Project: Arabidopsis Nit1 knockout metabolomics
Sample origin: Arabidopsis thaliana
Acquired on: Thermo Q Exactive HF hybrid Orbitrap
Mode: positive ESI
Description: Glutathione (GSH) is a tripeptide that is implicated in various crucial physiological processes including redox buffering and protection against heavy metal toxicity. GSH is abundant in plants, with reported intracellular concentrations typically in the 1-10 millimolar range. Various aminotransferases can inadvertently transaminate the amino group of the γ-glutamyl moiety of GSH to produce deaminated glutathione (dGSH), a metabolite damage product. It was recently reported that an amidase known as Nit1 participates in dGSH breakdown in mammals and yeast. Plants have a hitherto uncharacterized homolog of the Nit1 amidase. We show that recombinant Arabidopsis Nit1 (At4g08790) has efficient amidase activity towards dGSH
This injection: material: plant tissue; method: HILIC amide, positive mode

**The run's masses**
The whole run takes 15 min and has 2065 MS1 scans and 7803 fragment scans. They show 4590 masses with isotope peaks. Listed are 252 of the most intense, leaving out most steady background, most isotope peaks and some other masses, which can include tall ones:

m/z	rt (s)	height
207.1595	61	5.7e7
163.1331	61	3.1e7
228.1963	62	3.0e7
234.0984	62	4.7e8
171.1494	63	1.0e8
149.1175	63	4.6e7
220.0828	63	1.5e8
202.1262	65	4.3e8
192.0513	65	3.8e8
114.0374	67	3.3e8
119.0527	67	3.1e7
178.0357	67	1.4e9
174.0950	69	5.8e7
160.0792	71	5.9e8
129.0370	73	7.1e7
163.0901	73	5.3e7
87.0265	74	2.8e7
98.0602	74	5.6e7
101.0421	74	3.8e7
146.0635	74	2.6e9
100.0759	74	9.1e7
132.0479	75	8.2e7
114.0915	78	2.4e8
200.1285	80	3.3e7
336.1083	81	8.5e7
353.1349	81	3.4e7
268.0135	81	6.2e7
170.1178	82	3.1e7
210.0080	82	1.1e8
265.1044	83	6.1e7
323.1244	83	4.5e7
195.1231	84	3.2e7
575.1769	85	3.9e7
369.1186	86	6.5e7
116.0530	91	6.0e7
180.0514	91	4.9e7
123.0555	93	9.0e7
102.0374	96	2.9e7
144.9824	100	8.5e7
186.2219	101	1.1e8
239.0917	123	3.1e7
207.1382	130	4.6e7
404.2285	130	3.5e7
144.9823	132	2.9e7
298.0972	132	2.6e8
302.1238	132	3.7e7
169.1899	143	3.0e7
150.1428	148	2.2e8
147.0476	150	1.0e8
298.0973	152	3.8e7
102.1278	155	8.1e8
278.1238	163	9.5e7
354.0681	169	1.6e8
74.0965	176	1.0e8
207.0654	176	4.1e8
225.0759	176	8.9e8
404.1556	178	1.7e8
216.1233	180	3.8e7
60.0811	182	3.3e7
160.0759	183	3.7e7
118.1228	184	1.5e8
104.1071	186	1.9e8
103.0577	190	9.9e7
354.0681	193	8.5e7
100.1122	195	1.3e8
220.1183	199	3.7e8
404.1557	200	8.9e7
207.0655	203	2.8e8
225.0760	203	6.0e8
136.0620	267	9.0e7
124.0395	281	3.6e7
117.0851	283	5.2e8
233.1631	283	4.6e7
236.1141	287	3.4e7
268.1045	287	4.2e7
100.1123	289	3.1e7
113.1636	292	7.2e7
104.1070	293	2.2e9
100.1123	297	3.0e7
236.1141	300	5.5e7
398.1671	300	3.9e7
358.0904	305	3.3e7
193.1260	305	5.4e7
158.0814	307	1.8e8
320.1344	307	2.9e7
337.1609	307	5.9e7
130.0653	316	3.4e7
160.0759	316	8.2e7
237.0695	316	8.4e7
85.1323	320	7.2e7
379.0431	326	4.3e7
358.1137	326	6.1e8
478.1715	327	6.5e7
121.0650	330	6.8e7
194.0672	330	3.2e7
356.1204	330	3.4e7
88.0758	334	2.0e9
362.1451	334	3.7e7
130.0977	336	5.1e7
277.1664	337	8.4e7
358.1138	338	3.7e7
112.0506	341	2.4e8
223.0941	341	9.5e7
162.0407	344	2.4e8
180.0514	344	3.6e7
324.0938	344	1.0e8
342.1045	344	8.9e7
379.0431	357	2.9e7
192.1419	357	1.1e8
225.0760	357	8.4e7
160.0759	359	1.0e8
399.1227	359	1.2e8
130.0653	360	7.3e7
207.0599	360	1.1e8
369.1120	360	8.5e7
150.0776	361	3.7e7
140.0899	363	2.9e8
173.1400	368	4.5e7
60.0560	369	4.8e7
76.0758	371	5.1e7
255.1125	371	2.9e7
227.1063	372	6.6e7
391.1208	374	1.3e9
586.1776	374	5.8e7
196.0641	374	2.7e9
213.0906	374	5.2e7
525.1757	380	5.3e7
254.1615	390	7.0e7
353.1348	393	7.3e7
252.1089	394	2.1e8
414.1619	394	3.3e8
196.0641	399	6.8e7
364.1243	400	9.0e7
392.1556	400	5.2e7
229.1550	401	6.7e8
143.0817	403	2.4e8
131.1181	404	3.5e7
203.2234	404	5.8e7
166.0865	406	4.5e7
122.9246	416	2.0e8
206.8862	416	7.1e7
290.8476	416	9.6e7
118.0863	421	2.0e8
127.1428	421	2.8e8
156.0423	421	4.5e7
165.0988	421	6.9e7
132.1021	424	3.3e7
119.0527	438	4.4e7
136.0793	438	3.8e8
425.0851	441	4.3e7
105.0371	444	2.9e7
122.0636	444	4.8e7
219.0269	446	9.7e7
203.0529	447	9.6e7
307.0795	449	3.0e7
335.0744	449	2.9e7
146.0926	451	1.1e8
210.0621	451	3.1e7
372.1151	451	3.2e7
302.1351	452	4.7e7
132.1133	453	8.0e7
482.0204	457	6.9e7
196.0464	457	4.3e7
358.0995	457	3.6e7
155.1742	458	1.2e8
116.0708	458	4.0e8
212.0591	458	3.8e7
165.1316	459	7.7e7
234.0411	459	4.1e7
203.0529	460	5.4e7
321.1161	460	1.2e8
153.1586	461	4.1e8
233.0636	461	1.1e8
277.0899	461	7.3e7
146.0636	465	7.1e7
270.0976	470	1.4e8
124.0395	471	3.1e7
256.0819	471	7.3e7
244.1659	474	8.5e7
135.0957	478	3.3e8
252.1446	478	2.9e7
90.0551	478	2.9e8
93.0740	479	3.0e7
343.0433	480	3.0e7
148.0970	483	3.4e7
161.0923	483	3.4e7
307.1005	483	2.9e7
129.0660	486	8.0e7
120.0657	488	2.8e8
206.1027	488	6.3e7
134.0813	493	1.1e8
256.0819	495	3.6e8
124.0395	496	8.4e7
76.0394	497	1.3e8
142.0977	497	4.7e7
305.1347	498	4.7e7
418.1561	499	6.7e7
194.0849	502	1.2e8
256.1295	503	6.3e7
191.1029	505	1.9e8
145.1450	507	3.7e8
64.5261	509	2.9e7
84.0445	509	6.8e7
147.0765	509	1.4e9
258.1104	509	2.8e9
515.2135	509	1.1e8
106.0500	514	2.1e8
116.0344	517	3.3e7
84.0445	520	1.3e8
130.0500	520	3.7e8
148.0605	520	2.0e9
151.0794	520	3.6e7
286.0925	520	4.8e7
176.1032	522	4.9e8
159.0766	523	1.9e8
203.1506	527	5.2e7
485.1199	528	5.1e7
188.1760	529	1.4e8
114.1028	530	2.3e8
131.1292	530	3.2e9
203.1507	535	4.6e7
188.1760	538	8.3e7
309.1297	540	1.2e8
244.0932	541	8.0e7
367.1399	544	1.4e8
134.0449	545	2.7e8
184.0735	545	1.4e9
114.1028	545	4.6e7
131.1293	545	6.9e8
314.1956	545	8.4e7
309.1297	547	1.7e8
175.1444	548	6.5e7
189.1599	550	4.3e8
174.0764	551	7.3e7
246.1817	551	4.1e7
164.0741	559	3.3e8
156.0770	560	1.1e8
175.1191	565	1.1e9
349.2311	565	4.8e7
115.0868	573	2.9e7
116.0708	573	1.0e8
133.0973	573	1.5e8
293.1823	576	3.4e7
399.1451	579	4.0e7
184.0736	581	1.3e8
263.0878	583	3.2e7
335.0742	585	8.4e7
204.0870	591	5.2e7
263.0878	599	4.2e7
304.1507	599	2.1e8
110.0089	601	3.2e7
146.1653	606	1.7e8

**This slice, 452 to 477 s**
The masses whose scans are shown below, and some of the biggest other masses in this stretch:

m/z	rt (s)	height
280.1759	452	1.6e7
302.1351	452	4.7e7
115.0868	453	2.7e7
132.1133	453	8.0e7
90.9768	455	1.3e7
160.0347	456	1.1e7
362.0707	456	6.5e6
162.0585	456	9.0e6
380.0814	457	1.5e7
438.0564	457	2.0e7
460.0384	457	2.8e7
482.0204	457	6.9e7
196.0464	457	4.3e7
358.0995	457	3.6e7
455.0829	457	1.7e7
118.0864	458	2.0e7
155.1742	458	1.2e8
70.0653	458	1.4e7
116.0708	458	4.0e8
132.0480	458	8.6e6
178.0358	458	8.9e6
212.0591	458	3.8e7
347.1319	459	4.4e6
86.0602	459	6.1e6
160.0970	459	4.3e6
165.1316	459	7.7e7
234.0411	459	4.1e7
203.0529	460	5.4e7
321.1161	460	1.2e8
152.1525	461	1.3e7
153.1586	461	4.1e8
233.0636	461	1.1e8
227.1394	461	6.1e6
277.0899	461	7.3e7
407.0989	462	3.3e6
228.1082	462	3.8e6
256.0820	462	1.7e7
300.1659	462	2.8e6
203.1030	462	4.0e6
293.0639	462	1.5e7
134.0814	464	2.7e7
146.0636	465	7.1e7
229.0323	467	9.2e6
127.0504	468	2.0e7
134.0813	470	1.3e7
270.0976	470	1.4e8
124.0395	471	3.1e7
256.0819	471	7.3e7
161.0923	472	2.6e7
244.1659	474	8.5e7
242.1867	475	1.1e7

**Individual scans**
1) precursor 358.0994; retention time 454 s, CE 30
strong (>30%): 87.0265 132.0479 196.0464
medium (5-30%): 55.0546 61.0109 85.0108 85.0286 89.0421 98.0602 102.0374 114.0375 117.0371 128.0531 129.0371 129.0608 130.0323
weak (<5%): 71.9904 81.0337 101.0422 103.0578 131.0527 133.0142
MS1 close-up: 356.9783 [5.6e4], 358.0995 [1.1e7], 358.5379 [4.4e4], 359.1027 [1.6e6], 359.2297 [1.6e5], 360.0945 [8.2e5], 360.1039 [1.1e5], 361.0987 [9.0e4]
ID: [M+H]+ of C12H23NO7S2; a weak lead is CS(=O)CCCCC(=NO)SC1OC(CO)C(O)C(O)C1O or something close to it. Estimated probability 0.55. Class: Organooxygen compounds.
Candidates for C12H23NO7S2 [M+H]+, with the chance of each:
CS(=O)CCCCC(=NO)SC1OC(CO)C(O)C(O)C1O (40%)
other (60%)
Annotated peaks:
55.0546 C4H7+
61.0109 C2H5S+
85.0108 C4H5S+
85.0286 C4H5O2+
87.0265 C4H7S+
89.0421 C4H9S+
98.0602 C5H8NO+
101.0422 C5H9S+
102.0374 C4H8NS+
114.0375 C5H8NS+
117.0371 C5H9OS+
128.0531 C6H10NS+
129.0371 C6H9OS+
130.0323 C5H8NOS+
132.0479 C5H10NOS+
196.0464 C6H14NO2S2+

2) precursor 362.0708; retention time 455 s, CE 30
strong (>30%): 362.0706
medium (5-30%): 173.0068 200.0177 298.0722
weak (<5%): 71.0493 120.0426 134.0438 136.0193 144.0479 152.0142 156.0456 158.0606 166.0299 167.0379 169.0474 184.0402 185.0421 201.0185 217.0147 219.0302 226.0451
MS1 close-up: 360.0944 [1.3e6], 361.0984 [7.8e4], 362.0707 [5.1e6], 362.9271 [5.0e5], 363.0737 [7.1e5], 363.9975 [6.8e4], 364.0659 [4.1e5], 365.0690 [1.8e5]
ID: Likely formula C12H21NO6S2 ([M+Na]+, ion C12H21NNaO6S2+). Estimated probability 0.97.
Candidates for C12H21NO6S2 [M+Na]+, with the chance of each:
C[S+]([O-])C=CCCC(=N)SC1OC(CO)C(O)C(O)C1O (in silico) (16%)
CSC=CCCC(=NO)SC1OC(CO)C(O)C(O)C1O (7%)
other (77%)
Annotated peaks:
71.0493 C4H7O+
120.0426 C5H7NNaO+
144.0479 C6H10NOS+
156.0456 C5H11NNaOS+
167.0379 C5H11O4S+
169.0474 C6H10NaO4+
200.0177 C6H11NNaOS2+
217.0147 C6H10NaO5S+
219.0302 C6H12NaO5S+
298.0722 C11H17NNaO5S+ (loss of CH4OS)
362.0706 C12H21NNaO6S2+ precursor

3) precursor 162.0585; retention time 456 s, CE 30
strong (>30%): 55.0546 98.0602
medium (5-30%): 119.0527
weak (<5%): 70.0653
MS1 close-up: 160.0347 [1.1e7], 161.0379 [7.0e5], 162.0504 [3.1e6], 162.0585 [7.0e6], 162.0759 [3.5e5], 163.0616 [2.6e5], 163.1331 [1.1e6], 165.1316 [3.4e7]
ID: The ion is C6H12NO2S+. Estimated probability 1.00.
Annotated peaks:
55.0546 C4H7+
70.0653 C4H8N+ (loss of C2H4O2S)
98.0602 C5H8NO+ (loss of CH4OS)
119.0527 C5H11OS+ (loss of HNCO)

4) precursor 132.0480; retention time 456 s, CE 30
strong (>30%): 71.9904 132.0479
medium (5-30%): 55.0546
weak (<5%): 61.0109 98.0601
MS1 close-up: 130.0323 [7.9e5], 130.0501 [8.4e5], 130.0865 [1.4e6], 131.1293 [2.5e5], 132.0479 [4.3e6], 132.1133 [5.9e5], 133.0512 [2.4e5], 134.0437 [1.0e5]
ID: Comes out with scan 1, which has this ion among its fragments, so it may be a piece broken off in the ion source. Going by this scan only: The ion is C5H10NOS+. May be an in-source fragment. Estimated probability 1.00.
Annotated peaks:
55.0546 C4H7+ (loss of CH3NOS)
61.0109 C2H5S+ (loss of C3H5NO)
71.9904 C2H2NS+ (loss of C3H8O)
98.0601 C5H8NO+ (loss of H2S)
132.0479 C5H10NOS+ precursor

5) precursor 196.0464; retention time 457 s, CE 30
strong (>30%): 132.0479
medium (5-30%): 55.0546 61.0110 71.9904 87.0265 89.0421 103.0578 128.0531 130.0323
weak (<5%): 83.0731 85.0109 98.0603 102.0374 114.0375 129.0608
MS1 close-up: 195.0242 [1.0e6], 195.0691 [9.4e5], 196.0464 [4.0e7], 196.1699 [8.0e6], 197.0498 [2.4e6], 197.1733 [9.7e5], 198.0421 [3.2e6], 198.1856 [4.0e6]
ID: Appears at about the same time as scan 1, which has this ion among its fragments, so it may be a piece formed before the scan. Going by this scan only: The ion is C6H14NO2S2+. Estimated probability 0.99.
Annotated peaks:
55.0546 C4H7+
61.0110 C2H5S+
71.9904 C2H2NS+
85.0109 C4H5S+
87.0265 C4H7S+
89.0421 C4H9S+
102.0374 C4H8NS+ (loss of C2H6O2S)
103.0578 C5H11S+ (loss of CH3NO2S)
114.0375 C5H8NS+
128.0531 C6H10NS+
130.0323 C5H8NOS+
132.0479 C5H10NOS+ (loss of CH4OS)

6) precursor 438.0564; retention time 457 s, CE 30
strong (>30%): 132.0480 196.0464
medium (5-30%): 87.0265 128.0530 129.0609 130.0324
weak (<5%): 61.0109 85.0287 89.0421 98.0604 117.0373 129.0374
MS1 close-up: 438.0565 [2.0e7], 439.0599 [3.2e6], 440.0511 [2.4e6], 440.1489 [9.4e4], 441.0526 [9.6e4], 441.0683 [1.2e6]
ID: Glucoraphanin, C12H23NO10S3, [M+H]+, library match (level 2). SMILES CS(=O)CCCCC(=NOS(=O)(=O)O)SC1OC(CO)C(O)C(O)C1O.
Annotated peaks:
61.0109 C2H5S+
85.0287 C4H5O2+
87.0265 C4H7S+
89.0421 C4H9S+
98.0604 C5H8NO+
117.0373 C5H9OS+
128.0530 C6H10NS+
129.0374 C6H9OS+
130.0324 C5H8NOS+
132.0480 C5H10NOS+

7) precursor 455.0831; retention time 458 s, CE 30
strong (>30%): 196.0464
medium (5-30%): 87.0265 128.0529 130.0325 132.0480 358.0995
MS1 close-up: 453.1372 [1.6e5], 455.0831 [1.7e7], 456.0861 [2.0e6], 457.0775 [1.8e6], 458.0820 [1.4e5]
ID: Appears at about the same time as scan 6, and the two masses fit one molecule, C12H23NO10S3, as [M+H]+ there and [M+NH4]+ here. Neutral formula C12H23NO10S3 ([M+NH4]+); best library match Glucoraphanin, SMILES C1(CO)OC(SC(CCCCS(C)=O)=NOS(=O)(=O)O)C(O)C(O)C1O.
Annotated peaks:
87.0265 C4H7S+
128.0529 C6H10NS+
130.0325 C5H8NOS+
132.0480 C5H10NOS+
358.0995 C12H24NO7S2+ (*ON=C(CCCCS(C)=O)SC1OC(CO)C(O)C(O)C1O)

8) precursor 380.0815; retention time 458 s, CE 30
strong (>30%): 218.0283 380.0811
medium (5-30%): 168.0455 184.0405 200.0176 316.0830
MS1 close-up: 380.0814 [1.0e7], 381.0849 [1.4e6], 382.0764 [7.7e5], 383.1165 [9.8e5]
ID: Elutes with scan 1, and together they fit one molecule, C12H23NO7S2, as [M+H]+ there and [M+Na]+ here. So this ion is probably C12H23NNaO7S2+.
Candidates for C12H23NO7S2 [M+Na]+, with the chance of each:
CS(=O)CCCCC(=NO)SC1OC(CO)C(O)C(O)C1O (47%)
other (53%)
Annotated peaks:
200.0176 C6H11NNaOS2+
218.0283 C6H13NNaO2S2+
316.0830 C11H19NNaO6S+ (loss of CH4OS)
380.0811 C12H23NNaO7S2+ precursor

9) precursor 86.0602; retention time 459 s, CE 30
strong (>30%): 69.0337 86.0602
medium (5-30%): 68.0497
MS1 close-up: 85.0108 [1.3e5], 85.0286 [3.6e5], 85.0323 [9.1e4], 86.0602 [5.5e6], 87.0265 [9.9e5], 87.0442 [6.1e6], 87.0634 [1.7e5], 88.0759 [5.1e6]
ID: The ion is C4H8NO+. Estimated probability 1.00.
Annotated peaks:
68.0497 C4H6N+ (loss of H2O)
69.0337 C4H5O+ (loss of NH3)
86.0602 C4H8NO+ precursor

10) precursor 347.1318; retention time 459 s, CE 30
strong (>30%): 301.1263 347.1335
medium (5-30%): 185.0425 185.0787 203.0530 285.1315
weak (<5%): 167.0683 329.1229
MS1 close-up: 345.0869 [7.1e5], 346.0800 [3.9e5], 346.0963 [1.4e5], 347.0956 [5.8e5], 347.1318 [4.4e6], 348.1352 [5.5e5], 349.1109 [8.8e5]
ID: Likely formula C13H24O9 ([M+Na]+, ion C13H24NaO9+). Estimated probability 0.98.
Candidates for C13H24O9 [M+Na]+, with the chance of each:
O=C(O)C(O)CCCCCOC1OC(CO)C(O)C(O)C1O (in silico) (11%)
other (89%)
Annotated peaks:
167.0683 C7H12NaO3+
185.0425 C6H10NaO5+
185.0787 C7H14NaO4+
203.0530 C6H12NaO6+
285.1315 C12H22NaO6+ (loss of CH2O3)
301.1263 C12H22NaO7+ (loss of CH2O2)
347.1335 C13H24NaO9+ precursor

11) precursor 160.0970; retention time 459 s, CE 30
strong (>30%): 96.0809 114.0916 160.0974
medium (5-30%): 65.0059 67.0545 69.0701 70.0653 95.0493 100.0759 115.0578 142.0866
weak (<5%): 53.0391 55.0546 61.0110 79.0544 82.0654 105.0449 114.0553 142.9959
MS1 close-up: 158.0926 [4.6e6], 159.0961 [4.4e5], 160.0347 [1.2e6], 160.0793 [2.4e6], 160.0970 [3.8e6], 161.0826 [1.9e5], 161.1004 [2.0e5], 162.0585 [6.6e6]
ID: Likely formula C7H13NO3 ([M+H]+, ion C7H14NO3+). Estimated probability 0.96. Class: Carboxylic acids and derivatives.
Annotated peaks:
55.0546 C4H7+
67.0545 C5H7+ (loss of C2H7NO3)
69.0701 C5H9+ (loss of C2H5NO3)
70.0653 C4H8N+ (loss of C3H6O3)
79.0544 C6H7+
82.0654 C5H8N+ (loss of C2H6O3)
95.0493 C6H7O+
96.0809 C6H10N+ (loss of CH2O2 + H2O)
100.0759 C5H10NO+ (loss of C2H4O2)
114.0553 C5H8NO2+ (loss of C2H6O)
114.0916 C6H12NO+ (loss of CH2O2)
142.0866 C7H12NO2+ (loss of H2O)
160.0974 C7H14NO3+ precursor

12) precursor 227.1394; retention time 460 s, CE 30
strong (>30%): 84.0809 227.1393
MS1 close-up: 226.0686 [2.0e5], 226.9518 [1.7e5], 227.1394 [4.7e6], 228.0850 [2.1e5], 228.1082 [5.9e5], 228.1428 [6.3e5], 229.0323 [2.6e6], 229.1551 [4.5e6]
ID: Likely formula C11H18N2O3 ([M+H]+, ion C11H19N2O3+). Estimated probability 0.99. Class: Carboxylic acids and derivatives.
Candidates for C11H18N2O3 [M+H]+, with the chance of each:
1-(piperidine-2-carbonyl)pyrrolidine-2-carboxylic acid, O=C(O)C1CCCN1C(=O)C1CCCCN1 (39%)
other (61%)
Annotated peaks:
84.0809 C5H10N+
227.1393 C11H19N2O3+ precursor

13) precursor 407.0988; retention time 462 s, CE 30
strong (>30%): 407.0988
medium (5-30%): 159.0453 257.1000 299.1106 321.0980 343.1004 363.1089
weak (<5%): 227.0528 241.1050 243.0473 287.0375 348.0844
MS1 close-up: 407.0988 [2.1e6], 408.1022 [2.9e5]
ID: Likely formula C14H24O10S ([M+Na]+, ion C14H24NaO10S+). Estimated probability 0.71.
Annotated peaks:
241.1050 C10H18NaO5+
243.0473 C8H12NaO7+
257.1000 C10H18NaO6+
287.0375 C9H12NaO9+
299.1106 C12H20NaO7+
321.0980 C11H22NaO7S+ (loss of C3H2O3)
343.1004 C13H20NaO9+ (loss of CH4OS)
363.1089 C13H24NaO8S+ (loss of CO2)
407.0988 C14H24NaO10S+ precursor

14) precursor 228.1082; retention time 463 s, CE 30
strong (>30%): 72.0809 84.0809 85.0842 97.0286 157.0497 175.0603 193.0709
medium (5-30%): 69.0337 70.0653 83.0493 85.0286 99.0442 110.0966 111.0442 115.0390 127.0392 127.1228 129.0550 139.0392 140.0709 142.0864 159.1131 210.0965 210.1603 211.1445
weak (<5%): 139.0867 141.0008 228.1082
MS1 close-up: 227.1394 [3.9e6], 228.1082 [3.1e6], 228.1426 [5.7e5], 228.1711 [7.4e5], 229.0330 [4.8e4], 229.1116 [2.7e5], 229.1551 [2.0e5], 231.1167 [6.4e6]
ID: The ion is C7H18NO7+. Estimated probability 1.00.
Annotated peaks:
69.0337 C4H5O+
83.0493 C5H7O+
85.0286 C4H5O2+
97.0286 C5H5O2+
99.0442 C5H7O2+
111.0442 C6H7O2+
115.0390 C5H7O3+
127.0392 C6H7O3+
129.0550 C6H9O3+
139.0392 C7H7O3+
157.0497 C7H9O4+
175.0603 C7H11O5+ (loss of 2 H2O + NH3)
193.0709 C7H13O6+ (loss of H2O + NH3)
210.0965 C7H16NO6+ (loss of H2O)
228.1082 C7H18NO7+ precursor

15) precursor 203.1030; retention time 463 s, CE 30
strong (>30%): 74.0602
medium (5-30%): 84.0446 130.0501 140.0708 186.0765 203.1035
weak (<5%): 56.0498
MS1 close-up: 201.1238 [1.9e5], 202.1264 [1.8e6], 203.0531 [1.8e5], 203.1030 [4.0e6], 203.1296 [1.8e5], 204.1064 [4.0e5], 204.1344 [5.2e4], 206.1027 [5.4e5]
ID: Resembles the [M+H]+ spectrum of Glutamylglycine (NC(CCC(=O)NCC(=O)O)C(=O)O, m/z 205.0819); the precursor differs by +CH2 -O. Likely C8H14N2O4, observed as [M+H]+. The scaffold is a hypothesis.
Annotated peaks:
56.0498 C3H6N+
74.0602 C3H8NO+
84.0446 C4H6NO+
130.0501 C5H8NO3+ (loss of C3H7NO)
140.0708 C7H10NO2+ (loss of CH5NO2)
186.0765 C8H12NO4+ (loss of NH3)
203.1035 C8H15N2O4+ precursor

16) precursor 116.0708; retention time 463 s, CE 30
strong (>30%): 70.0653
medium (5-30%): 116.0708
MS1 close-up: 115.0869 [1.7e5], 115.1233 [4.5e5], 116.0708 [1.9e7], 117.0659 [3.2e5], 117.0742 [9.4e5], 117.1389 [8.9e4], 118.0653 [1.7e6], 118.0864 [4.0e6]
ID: The ion is C5H10NO2+. May be an in-source fragment. Estimated probability 1.00.
Annotated peaks:
70.0653 C4H8N+ (loss of CH2O2)
116.0708 C5H10NO2+ precursor

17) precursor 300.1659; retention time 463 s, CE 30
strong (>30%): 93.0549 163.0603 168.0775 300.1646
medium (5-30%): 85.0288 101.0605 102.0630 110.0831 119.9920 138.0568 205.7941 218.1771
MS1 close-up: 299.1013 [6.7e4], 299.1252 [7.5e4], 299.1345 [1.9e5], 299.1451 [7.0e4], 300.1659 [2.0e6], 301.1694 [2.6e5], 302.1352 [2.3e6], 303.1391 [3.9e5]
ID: Ion formula probably C11H26NO8+. A better scan would help confirm this. Estimated probability 0.80.
Annotated peaks:
85.0288 C4H5O2+
93.0549 C3H9O3+
101.0605 C5H9O2+
163.0603 C6H11O5+
168.0775 C9H12O3+•
300.1646 C11H26NO8+ precursor

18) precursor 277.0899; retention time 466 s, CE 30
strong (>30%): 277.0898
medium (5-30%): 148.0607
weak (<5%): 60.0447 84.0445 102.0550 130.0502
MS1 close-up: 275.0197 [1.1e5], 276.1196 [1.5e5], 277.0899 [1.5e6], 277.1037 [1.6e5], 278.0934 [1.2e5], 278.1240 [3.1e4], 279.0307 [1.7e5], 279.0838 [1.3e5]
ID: The ion is C9H18NaO8+. This ion alone may not settle the call.

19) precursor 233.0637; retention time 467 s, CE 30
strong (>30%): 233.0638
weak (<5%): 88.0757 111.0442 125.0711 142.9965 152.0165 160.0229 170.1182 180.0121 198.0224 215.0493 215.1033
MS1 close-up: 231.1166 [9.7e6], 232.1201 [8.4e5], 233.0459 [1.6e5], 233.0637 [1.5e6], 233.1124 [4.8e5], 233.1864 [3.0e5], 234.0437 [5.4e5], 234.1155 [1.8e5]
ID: The ion is C7H14NaO7+. A better scan would help confirm this.

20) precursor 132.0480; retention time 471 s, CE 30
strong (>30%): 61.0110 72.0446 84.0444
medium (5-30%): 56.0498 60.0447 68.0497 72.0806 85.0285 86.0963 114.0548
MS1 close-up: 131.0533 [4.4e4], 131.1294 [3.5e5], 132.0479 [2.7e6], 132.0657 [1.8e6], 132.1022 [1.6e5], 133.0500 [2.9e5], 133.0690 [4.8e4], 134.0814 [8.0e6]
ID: This mass peaks at the same time as that of scan 6, which has this ion among its fragments, so it may be a piece broken off in the ion source. Going by this scan only: Likely formula C5H9NOS ([M+H]+, ion C5H10NOS+). Estimated probability 0.75.
Candidates for C5H9NOS [M+H]+, with the chance of each:
N-(2-sulfanylethyl)prop-2-enamide, C=CC(=O)NCCS (13%)
N-(methylsulfanylmethyl)prop-2-enamide, C=CC(=O)NCSC (9%)
other (78%)
Annotated peaks:
56.0498 C3H6N+ (loss of C2H4OS)
60.0447 C2H6NO+ (loss of C3H4S)
61.0110 C2H5S+ (loss of C3H5NO)
68.0497 C4H6N+ (loss of CH4OS)
72.0446 C3H6NO+ (loss of C2H4S)
72.0806 C4H10N+ (loss of COS)
84.0444 C4H6NO+ (loss of CH4S)

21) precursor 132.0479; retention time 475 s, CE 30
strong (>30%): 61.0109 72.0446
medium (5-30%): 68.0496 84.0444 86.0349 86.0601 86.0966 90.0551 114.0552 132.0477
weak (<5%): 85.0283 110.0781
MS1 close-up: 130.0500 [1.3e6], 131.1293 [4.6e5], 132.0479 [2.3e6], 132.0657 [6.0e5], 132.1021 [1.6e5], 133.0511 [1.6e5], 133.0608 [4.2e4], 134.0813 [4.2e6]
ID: This mass peaks at the same time as that of scan 6, whose fragments include this mass, so it may be a piece formed before the scan. Going by this scan only: Likely formula C5H9NOS ([M+H]+, ion C5H10NOS+). Estimated probability 0.75.
Candidates for C5H9NOS [M+H]+, with the chance of each:
N-(2-sulfanylethyl)prop-2-enamide, C=CC(=O)NCCS (13%)
N-(methylsulfanylmethyl)prop-2-enamide, C=CC(=O)NCSC (9%)
other (78%)
Annotated peaks:
61.0109 C2H5S+ (loss of C3H5NO)
68.0496 C4H6N+ (loss of CH4OS)
72.0446 C3H6NO+ (loss of C2H4S)
84.0444 C4H6NO+ (loss of CH4S)
86.0601 C4H8NO+ (loss of CH2S)
132.0477 C5H10NOS+ precursor

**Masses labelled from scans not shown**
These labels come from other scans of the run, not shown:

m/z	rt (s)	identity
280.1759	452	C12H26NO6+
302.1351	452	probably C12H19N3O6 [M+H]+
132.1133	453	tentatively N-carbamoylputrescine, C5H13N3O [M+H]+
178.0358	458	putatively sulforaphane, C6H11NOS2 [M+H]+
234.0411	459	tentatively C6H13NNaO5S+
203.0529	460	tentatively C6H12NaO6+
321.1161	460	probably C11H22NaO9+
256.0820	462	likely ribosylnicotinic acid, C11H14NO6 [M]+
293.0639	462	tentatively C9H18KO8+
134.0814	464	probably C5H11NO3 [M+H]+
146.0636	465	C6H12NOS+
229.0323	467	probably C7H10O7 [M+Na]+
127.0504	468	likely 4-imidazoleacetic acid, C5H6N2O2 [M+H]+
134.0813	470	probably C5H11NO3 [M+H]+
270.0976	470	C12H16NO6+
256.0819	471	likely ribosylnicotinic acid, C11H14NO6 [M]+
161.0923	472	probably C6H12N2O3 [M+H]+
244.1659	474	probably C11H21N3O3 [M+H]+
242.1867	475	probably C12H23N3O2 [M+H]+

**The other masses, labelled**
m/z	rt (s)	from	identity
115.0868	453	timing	probably [M+H-NH3]+ of the molecule that gives 132.1133 (tentatively N-carbamoylputrescine)
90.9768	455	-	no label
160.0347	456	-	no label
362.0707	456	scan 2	probably C12H21NO6S2 [M+Na]+
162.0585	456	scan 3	C6H12NO2S+
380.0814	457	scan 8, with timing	probably [M+Na]+ of the molecule that gives 358.0995 (tentatively CS(=O)CCCCC(=NO)SC1OC(CO)C(O)C(O)C1O or an isomer)
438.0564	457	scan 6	putatively Glucoraphanin, C12H23NO10S3 [M+H]+
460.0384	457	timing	probably [M+Na]+ of the molecule that gives 438.0564 (putatively Glucoraphanin)
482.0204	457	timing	probably [M+2Na-H]+ of the molecule that gives 438.0564 (putatively Glucoraphanin)
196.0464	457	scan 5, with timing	C6H14NO2S2+, probably an in-source fragment of the molecule that gives 358.0995 (tentatively CS(=O)CCCCC(=NO)SC1OC(CO)C(O)C(O)C1O or an isomer)
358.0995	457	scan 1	tentatively CS(=O)CCCCC(=NO)SC1OC(CO)C(O)C(O)C1O or an isomer, C12H23NO7S2 [M+H]+
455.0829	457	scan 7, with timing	probably [M+NH4]+ of the molecule that gives 438.0564 (putatively Glucoraphanin)
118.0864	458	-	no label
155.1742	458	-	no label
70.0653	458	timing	probably an in-source fragment of the molecule that gives 116.0708 (C5H10NO2+)
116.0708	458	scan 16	C5H10NO2+
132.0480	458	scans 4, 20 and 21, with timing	C5H10NOS+, probably an in-source fragment of the molecule that gives 438.0564 (putatively Glucoraphanin)
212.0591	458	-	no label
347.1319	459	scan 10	probably C13H24O9 [M+Na]+
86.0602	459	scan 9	C4H8NO+
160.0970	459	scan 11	probably C7H13NO3 [M+H]+
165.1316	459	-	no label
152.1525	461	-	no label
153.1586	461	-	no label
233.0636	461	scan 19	probably C7H14NaO7+
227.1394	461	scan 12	probably C11H18N2O3 [M+H]+
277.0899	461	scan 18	probably C9H18NaO8+
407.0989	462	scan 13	probably C14H24O10S [M+Na]+
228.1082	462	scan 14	C7H18NO7+
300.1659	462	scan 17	tentatively C11H26NO8+
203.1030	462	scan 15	probably C8H14N2O4 [M+H]+
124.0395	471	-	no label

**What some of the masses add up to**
- At 453 s, 2 masses probably come from one molecule, tentatively N-carbamoylputrescine (C5H13N3O): 132.1133 [M+H]+ and 115.0868 [M+H-NH3]+.
- At 457 s, 5 masses probably come from one molecule, putatively Glucoraphanin (C12H23NO10S3): 438.0564 [M+H]+, 460.0384 [M+Na]+, 455.0829 [M+NH4]+, 482.0204 [M+2Na-H]+ and 132.0480 fragment.
- At 457 s, 3 masses probably come from one molecule, tentatively CS(=O)CCCCC(=NO)SC1OC(CO)C(O)C(O)C1O or an isomer (C12H23NO7S2): 358.0995 [M+H]+, 380.0814 [M+Na]+ and 196.0464 fragment.